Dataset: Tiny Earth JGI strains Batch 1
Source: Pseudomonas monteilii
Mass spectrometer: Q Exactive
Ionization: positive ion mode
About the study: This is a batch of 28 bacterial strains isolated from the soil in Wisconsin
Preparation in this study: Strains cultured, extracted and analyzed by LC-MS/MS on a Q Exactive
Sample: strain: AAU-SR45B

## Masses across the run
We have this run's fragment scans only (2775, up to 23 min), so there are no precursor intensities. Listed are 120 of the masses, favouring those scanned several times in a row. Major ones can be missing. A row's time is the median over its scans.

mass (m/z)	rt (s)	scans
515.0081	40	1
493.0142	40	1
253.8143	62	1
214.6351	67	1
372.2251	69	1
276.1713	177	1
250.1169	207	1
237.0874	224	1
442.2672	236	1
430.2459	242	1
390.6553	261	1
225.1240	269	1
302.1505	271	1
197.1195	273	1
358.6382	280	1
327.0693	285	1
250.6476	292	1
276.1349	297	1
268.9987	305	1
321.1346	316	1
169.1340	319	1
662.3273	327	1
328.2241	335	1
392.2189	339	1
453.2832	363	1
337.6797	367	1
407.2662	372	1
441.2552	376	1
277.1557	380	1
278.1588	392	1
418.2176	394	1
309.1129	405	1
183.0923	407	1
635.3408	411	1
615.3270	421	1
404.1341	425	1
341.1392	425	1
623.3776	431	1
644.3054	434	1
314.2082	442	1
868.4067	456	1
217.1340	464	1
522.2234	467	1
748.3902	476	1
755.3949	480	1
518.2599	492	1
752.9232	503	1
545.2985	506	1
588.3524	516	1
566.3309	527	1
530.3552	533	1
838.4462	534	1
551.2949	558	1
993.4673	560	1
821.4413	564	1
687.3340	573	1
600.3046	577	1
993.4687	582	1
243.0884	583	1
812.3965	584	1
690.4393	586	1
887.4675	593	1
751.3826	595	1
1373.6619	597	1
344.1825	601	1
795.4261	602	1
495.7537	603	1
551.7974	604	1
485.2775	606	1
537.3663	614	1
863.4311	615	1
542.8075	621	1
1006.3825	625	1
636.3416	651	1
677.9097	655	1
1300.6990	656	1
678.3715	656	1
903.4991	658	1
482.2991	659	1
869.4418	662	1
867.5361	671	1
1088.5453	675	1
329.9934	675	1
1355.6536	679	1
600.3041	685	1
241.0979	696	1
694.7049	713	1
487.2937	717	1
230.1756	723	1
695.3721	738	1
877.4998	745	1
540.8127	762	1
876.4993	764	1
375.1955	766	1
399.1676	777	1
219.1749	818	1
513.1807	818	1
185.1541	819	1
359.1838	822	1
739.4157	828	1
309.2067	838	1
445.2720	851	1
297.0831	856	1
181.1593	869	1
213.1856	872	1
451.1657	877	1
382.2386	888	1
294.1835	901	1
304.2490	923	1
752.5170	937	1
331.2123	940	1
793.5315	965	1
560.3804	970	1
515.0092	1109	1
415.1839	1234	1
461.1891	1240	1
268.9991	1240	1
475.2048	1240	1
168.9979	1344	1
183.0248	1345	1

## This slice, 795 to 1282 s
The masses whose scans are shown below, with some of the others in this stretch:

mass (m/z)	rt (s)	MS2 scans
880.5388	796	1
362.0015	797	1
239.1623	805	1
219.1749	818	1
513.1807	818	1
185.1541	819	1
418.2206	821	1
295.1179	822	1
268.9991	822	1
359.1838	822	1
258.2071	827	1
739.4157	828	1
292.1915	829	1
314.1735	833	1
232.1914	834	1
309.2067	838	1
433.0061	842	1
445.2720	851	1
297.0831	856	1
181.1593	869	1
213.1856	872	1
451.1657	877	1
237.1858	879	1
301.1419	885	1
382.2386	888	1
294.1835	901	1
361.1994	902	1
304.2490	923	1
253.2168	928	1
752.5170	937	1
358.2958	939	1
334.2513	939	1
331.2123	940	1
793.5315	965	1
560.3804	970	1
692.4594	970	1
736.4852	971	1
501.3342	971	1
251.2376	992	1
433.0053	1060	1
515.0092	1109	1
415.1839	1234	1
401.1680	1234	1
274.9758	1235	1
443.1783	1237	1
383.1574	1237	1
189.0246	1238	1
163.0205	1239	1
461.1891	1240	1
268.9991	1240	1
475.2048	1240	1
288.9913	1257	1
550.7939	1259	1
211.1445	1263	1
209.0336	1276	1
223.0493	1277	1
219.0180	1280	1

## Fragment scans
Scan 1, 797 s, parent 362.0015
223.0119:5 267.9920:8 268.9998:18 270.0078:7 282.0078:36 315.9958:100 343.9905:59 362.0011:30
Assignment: Likely metal adduct ion.

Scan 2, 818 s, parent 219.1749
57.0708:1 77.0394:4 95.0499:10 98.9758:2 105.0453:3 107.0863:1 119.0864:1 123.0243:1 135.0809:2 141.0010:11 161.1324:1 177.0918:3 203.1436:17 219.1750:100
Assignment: Likely formula C15H22O ([M+H]+, ion C15H23O+).
Annotated peaks:
  m/z 219.1750 C15H23O+ (precursor)
  m/z 203.1436 C14H19O+ loss of CH4
  m/z 161.1324 C12H17+ loss of C3H6O
  m/z 135.0809 C9H11O+ loss of C6H12
  m/z 119.0864 C9H11+
  m/z 107.0863 C8H11+
  m/z 95.0499 C6H7O+
  m/z 77.0394 C6H5+
  m/z 57.0708 C4H9+

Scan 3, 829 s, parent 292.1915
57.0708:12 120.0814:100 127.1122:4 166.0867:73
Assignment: C17H25NO3, seen as [M+H]+. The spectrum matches Phe-C8:0, CCCCCCCC(=O)NC(Cc1ccccc1)C(=O)O (MSI level 2).
Annotated peaks:
  m/z 166.0867 C9H12NO2+ (piece *NC(Cc1ccccc1)C(=O)O)
  m/z 127.1122 C8H15O+ (piece *C(=O)CCCCCCC)
  m/z 120.0814 C8H10N+ phenylalanine immonium
  m/z 57.0708 C4H9+ (piece *CCCC)

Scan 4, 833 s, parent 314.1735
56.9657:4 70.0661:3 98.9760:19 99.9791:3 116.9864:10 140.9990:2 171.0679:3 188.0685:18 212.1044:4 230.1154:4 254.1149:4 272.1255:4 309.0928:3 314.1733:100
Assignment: Appears at about the same time as scan 3, and together they fit one molecule, C17H25NO3, as [M+H]+ there and [M+Na]+ here. The ion is then C17H25NNaO3+.

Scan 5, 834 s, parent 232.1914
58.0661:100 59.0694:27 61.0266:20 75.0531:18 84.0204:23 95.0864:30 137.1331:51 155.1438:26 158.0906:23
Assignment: The ion is C12H26NO3+.
Possible structures for C12H22O3 [M+NH4]+ (probability):
  CCCCCCC1CC(OC(C)=O)CO1 (0.25)
  none of these (0.75)
Annotated peaks:
  m/z 155.1438 C10H19O+ loss of C2H7NO2
  m/z 137.1331 C10H17+
  m/z 95.0864 C7H11+
  m/z 58.0661 C3H8N+

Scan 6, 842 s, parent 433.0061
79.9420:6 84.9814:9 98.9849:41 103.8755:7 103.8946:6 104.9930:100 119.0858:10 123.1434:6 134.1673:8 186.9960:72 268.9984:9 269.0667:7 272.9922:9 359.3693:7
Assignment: Reads as salt cluster ion (C10H15O10Na6+).

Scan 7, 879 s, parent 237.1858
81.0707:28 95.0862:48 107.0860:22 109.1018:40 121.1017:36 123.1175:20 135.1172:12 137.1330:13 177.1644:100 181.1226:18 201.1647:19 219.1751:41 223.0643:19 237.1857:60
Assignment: Likely formula C15H24O2 ([M+H]+, ion C15H25O2+).
Annotated peaks:
  m/z 237.1857 C15H25O2+ (precursor)
  m/z 219.1751 C15H23O+ loss of H2O
  m/z 201.1647 C15H21+ loss of 2 H2O
  m/z 181.1226 C11H17O2+ loss of C4H8
  m/z 177.1644 C13H21+ loss of C2H4O2
  m/z 137.1330 C10H17+
  m/z 135.1172 C10H15+
  m/z 123.1175 C9H15+
  m/z 121.1017 C9H13+
  m/z 109.1018 C8H13+
  m/z 107.0860 C8H11+
  m/z 95.0862 C7H11+
  m/z 81.0707 C6H9+

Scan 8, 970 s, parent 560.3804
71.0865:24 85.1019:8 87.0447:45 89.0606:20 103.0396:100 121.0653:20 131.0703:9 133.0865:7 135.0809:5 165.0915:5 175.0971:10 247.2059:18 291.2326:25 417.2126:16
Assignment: [M+NH4]+ of C29H50O9; a weak lead is CCCCCCCCCc1ccc(OCCOCCOCCOCCOCCOCCOCC(=O)O)cc1 or something close to it.
Possible structures for C29H50O9 [M+NH4]+ (probability):
  CCCCCCCCCc1ccc(OCCOCCOCCOCCOCCOCCOCC(=O)O)cc1 (0.36)
  CCC(C)CCC(CC)c1ccc(OCCOCCOCCOCCOCCOCCOCC(=O)O)cc1 (0.08)
  none of these (0.56)
Annotated peaks:
  m/z 417.2126 C20H33O9+
  m/z 291.2326 C19H31O2+
  m/z 247.2059 C17H27O+
  m/z 175.0971 C8H15O4+
  m/z 165.0915 C10H13O2+
  m/z 135.0809 C9H11O+
  m/z 133.0865 C6H13O3+
  m/z 131.0703 C6H11O3+
  m/z 121.0653 C8H9O+
  m/z 103.0396 C4H7O3+
  m/z 89.0606 C4H9O2+
  m/z 87.0447 C4H7O2+
  m/z 85.1019 C6H13+
  m/z 71.0865 C5H11+

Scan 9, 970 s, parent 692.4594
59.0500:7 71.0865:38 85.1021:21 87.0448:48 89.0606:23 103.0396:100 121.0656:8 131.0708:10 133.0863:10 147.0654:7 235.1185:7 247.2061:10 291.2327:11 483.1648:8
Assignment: [M+NH4]+ of C35H62O12; a weak lead is CCCCCCCCCc1ccc(OCCOCCOCCOCCOCCOCCOCCOCCOCCOCC(=O)O)cc1 or something close to it.
Possible structures for C35H62O12 [M+NH4]+ (probability):
  CCCCCCCCCc1ccc(OCCOCCOCCOCCOCCOCCOCCOCCOCCOCC(=O)O)cc1 (0.42)
  CCC(C)CCC(CC)c1ccc(OCCOCCOCCOCCOCCOCCOCCOCCOCCOCC(=O)O)cc1 (0.06)
  none of these (0.52)
Annotated peaks:
  m/z 291.2327 C19H31O2+
  m/z 247.2061 C17H27O+
  m/z 235.1185 C10H19O6+
  m/z 147.0654 C6H11O4+
  m/z 133.0863 C6H13O3+
  m/z 131.0708 C6H11O3+
  m/z 121.0656 C8H9O+
  m/z 103.0396 C4H7O3+
  m/z 89.0606 C4H9O2+
  m/z 87.0448 C4H7O2+
  m/z 85.1021 C6H13+
  m/z 71.0865 C5H11+
  m/z 59.0500 C3H7O+

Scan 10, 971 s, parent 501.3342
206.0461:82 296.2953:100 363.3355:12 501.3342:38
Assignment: Candidate ion formulas, none certain: C29H45N2O5+, score 0.19.

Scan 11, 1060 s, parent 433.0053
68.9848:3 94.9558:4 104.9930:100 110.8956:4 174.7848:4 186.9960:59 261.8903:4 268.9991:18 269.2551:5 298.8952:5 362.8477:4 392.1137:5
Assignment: Reads as salt cluster ion (C10H15O10Na6+).

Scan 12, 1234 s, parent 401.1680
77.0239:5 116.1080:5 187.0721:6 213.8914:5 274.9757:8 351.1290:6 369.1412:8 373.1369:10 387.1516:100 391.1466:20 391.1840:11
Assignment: Precursor loses C2H4 to 373.1369. Low-mass fragments fit 77.0239 C2H5O3+.

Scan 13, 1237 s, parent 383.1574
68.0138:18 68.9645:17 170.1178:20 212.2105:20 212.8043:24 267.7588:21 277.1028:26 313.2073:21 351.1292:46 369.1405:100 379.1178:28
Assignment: Low-mass fragments fit 170.1178 C9H16NO2+, 68.0138 C3H2NO+.

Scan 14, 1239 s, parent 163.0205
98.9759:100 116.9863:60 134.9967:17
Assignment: Likely inorganic or metal-containing ion.

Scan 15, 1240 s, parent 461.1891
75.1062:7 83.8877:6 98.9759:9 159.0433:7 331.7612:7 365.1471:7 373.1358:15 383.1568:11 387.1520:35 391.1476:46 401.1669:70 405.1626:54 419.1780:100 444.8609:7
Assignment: Candidate ion formulas, none certain: C18H29N4O10+, score 0.42. Precursor loses C2H2O to 419.1780.

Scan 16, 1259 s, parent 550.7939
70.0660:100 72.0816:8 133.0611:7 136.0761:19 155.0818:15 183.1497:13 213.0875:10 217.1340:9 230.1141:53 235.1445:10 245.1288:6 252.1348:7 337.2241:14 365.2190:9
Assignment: Low-mass fragments fit 155.0818 C7H11N2O2+, 136.0761 C8H10NO+. Possible markers: 136.0761 (tyrosine immonium).

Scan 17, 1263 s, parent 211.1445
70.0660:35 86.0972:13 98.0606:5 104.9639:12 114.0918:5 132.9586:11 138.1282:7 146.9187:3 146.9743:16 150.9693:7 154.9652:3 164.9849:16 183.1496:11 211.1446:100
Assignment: [M+H]+ of C11H18N2O2; a weak lead is Cyclo(proline-leucine), CC(C)CC1NC(=O)C2CCCN2C1=O or something close to it. Class: Carboxylic acids and derivatives.
Possible structures for C11H18N2O2 [M+H]+ (probability):
  Cyclo(proline-leucine), CC(C)CC1NC(=O)C2CCCN2C1=O (0.40)
  none of these (0.60)
Annotated peaks:
  m/z 211.1446 C11H19N2O2+ (precursor)
  m/z 183.1496 C10H19N2O+ loss of CO
  m/z 138.1282 C9H16N+ loss of C2H3NO2
  m/z 114.0918 C6H12NO+ loss of C5H7NO
  m/z 98.0606 C5H8NO+
  m/z 86.0972 C5H12N+
  m/z 70.0660 C4H8N+

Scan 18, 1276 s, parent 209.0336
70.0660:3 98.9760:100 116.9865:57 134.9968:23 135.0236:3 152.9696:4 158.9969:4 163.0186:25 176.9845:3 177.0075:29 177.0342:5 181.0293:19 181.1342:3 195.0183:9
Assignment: Reads as calcium adduct ion (CaC5H13O6+).

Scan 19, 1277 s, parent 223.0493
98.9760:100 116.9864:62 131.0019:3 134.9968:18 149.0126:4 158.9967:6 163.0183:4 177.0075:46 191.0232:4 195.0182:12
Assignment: Reads as calcium adduct ion (CaC6H15O6+).

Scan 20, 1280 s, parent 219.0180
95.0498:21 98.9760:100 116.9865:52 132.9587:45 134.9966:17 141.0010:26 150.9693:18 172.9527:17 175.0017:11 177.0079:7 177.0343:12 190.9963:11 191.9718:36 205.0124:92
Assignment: Reads as calcium adduct ion (CaC7H10NO3Na+).

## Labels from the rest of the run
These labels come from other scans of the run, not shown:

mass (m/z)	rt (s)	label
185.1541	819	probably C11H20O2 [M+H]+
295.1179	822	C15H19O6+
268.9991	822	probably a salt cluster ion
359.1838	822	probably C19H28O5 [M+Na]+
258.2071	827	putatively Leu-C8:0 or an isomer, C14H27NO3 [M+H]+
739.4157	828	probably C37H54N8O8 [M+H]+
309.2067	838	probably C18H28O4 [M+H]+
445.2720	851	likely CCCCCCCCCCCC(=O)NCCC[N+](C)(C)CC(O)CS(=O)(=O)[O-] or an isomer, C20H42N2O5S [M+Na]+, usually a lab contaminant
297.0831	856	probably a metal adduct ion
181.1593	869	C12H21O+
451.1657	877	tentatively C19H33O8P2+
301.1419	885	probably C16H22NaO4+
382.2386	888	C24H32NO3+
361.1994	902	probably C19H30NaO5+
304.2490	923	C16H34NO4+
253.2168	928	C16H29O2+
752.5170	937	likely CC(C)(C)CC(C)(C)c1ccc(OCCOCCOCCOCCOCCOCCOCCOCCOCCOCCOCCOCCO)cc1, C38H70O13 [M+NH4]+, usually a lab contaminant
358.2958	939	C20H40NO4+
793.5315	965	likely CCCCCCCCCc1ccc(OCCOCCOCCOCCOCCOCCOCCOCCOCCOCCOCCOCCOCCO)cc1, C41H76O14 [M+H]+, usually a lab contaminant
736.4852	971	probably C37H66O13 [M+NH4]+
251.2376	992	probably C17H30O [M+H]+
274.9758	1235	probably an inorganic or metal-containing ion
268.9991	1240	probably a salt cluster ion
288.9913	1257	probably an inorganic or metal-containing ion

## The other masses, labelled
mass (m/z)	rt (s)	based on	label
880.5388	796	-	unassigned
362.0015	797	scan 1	probably a metal adduct ion
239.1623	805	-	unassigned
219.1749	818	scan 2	probably C15H22O [M+H]+
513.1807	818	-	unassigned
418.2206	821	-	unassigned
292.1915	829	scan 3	putatively Phe-C8:0, C17H25NO3 [M+H]+
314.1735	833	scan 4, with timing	probably [M+Na]+ of the molecule that gives 292.1915 (putatively Phe-C8:0)
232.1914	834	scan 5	C12H26NO3+
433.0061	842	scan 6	probably a salt cluster ion
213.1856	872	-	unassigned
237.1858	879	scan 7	probably C15H24O2 [M+H]+
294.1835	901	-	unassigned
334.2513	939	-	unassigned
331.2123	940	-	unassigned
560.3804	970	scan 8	tentatively CCCCCCCCCc1ccc(OCCOCCOCCOCCOCCOCCOCC(=O)O)cc1 or an isomer, C29H50O9 [M+NH4]+, usually a lab contaminant
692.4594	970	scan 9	tentatively CCCCCCCCCc1ccc(OCCOCCOCCOCCOCCOCCOCCOCCOCCOCC(=O)O)cc1 or an isomer, C35H62O12 [M+NH4]+, usually a lab contaminant
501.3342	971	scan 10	unassigned
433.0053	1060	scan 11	probably a salt cluster ion
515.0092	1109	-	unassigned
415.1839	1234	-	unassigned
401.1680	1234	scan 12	unassigned
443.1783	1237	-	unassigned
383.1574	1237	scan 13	unassigned
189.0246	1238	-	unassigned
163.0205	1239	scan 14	probably an inorganic or metal-containing ion
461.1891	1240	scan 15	unassigned
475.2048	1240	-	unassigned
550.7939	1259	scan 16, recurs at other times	unassigned (perhaps background, or a peak's tail)
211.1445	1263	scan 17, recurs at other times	tentatively Cyclo(proline-leucine) or an isomer, C11H18N2O2 [M+H]+ (perhaps background, or a peak's tail)
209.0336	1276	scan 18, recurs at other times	probably a calcium adduct ion (perhaps background, or a peak's tail)
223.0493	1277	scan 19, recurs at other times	probably a calcium adduct ion (perhaps background, or a peak's tail)
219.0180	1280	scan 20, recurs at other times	probably a calcium adduct ion (perhaps background, or a peak's tail)

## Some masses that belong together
- At 829 s, 2 masses probably come from one molecule, putatively Phe-C8:0 (C17H25NO3): 292.1915 [M+H]+ and 314.1735 [M+Na]+.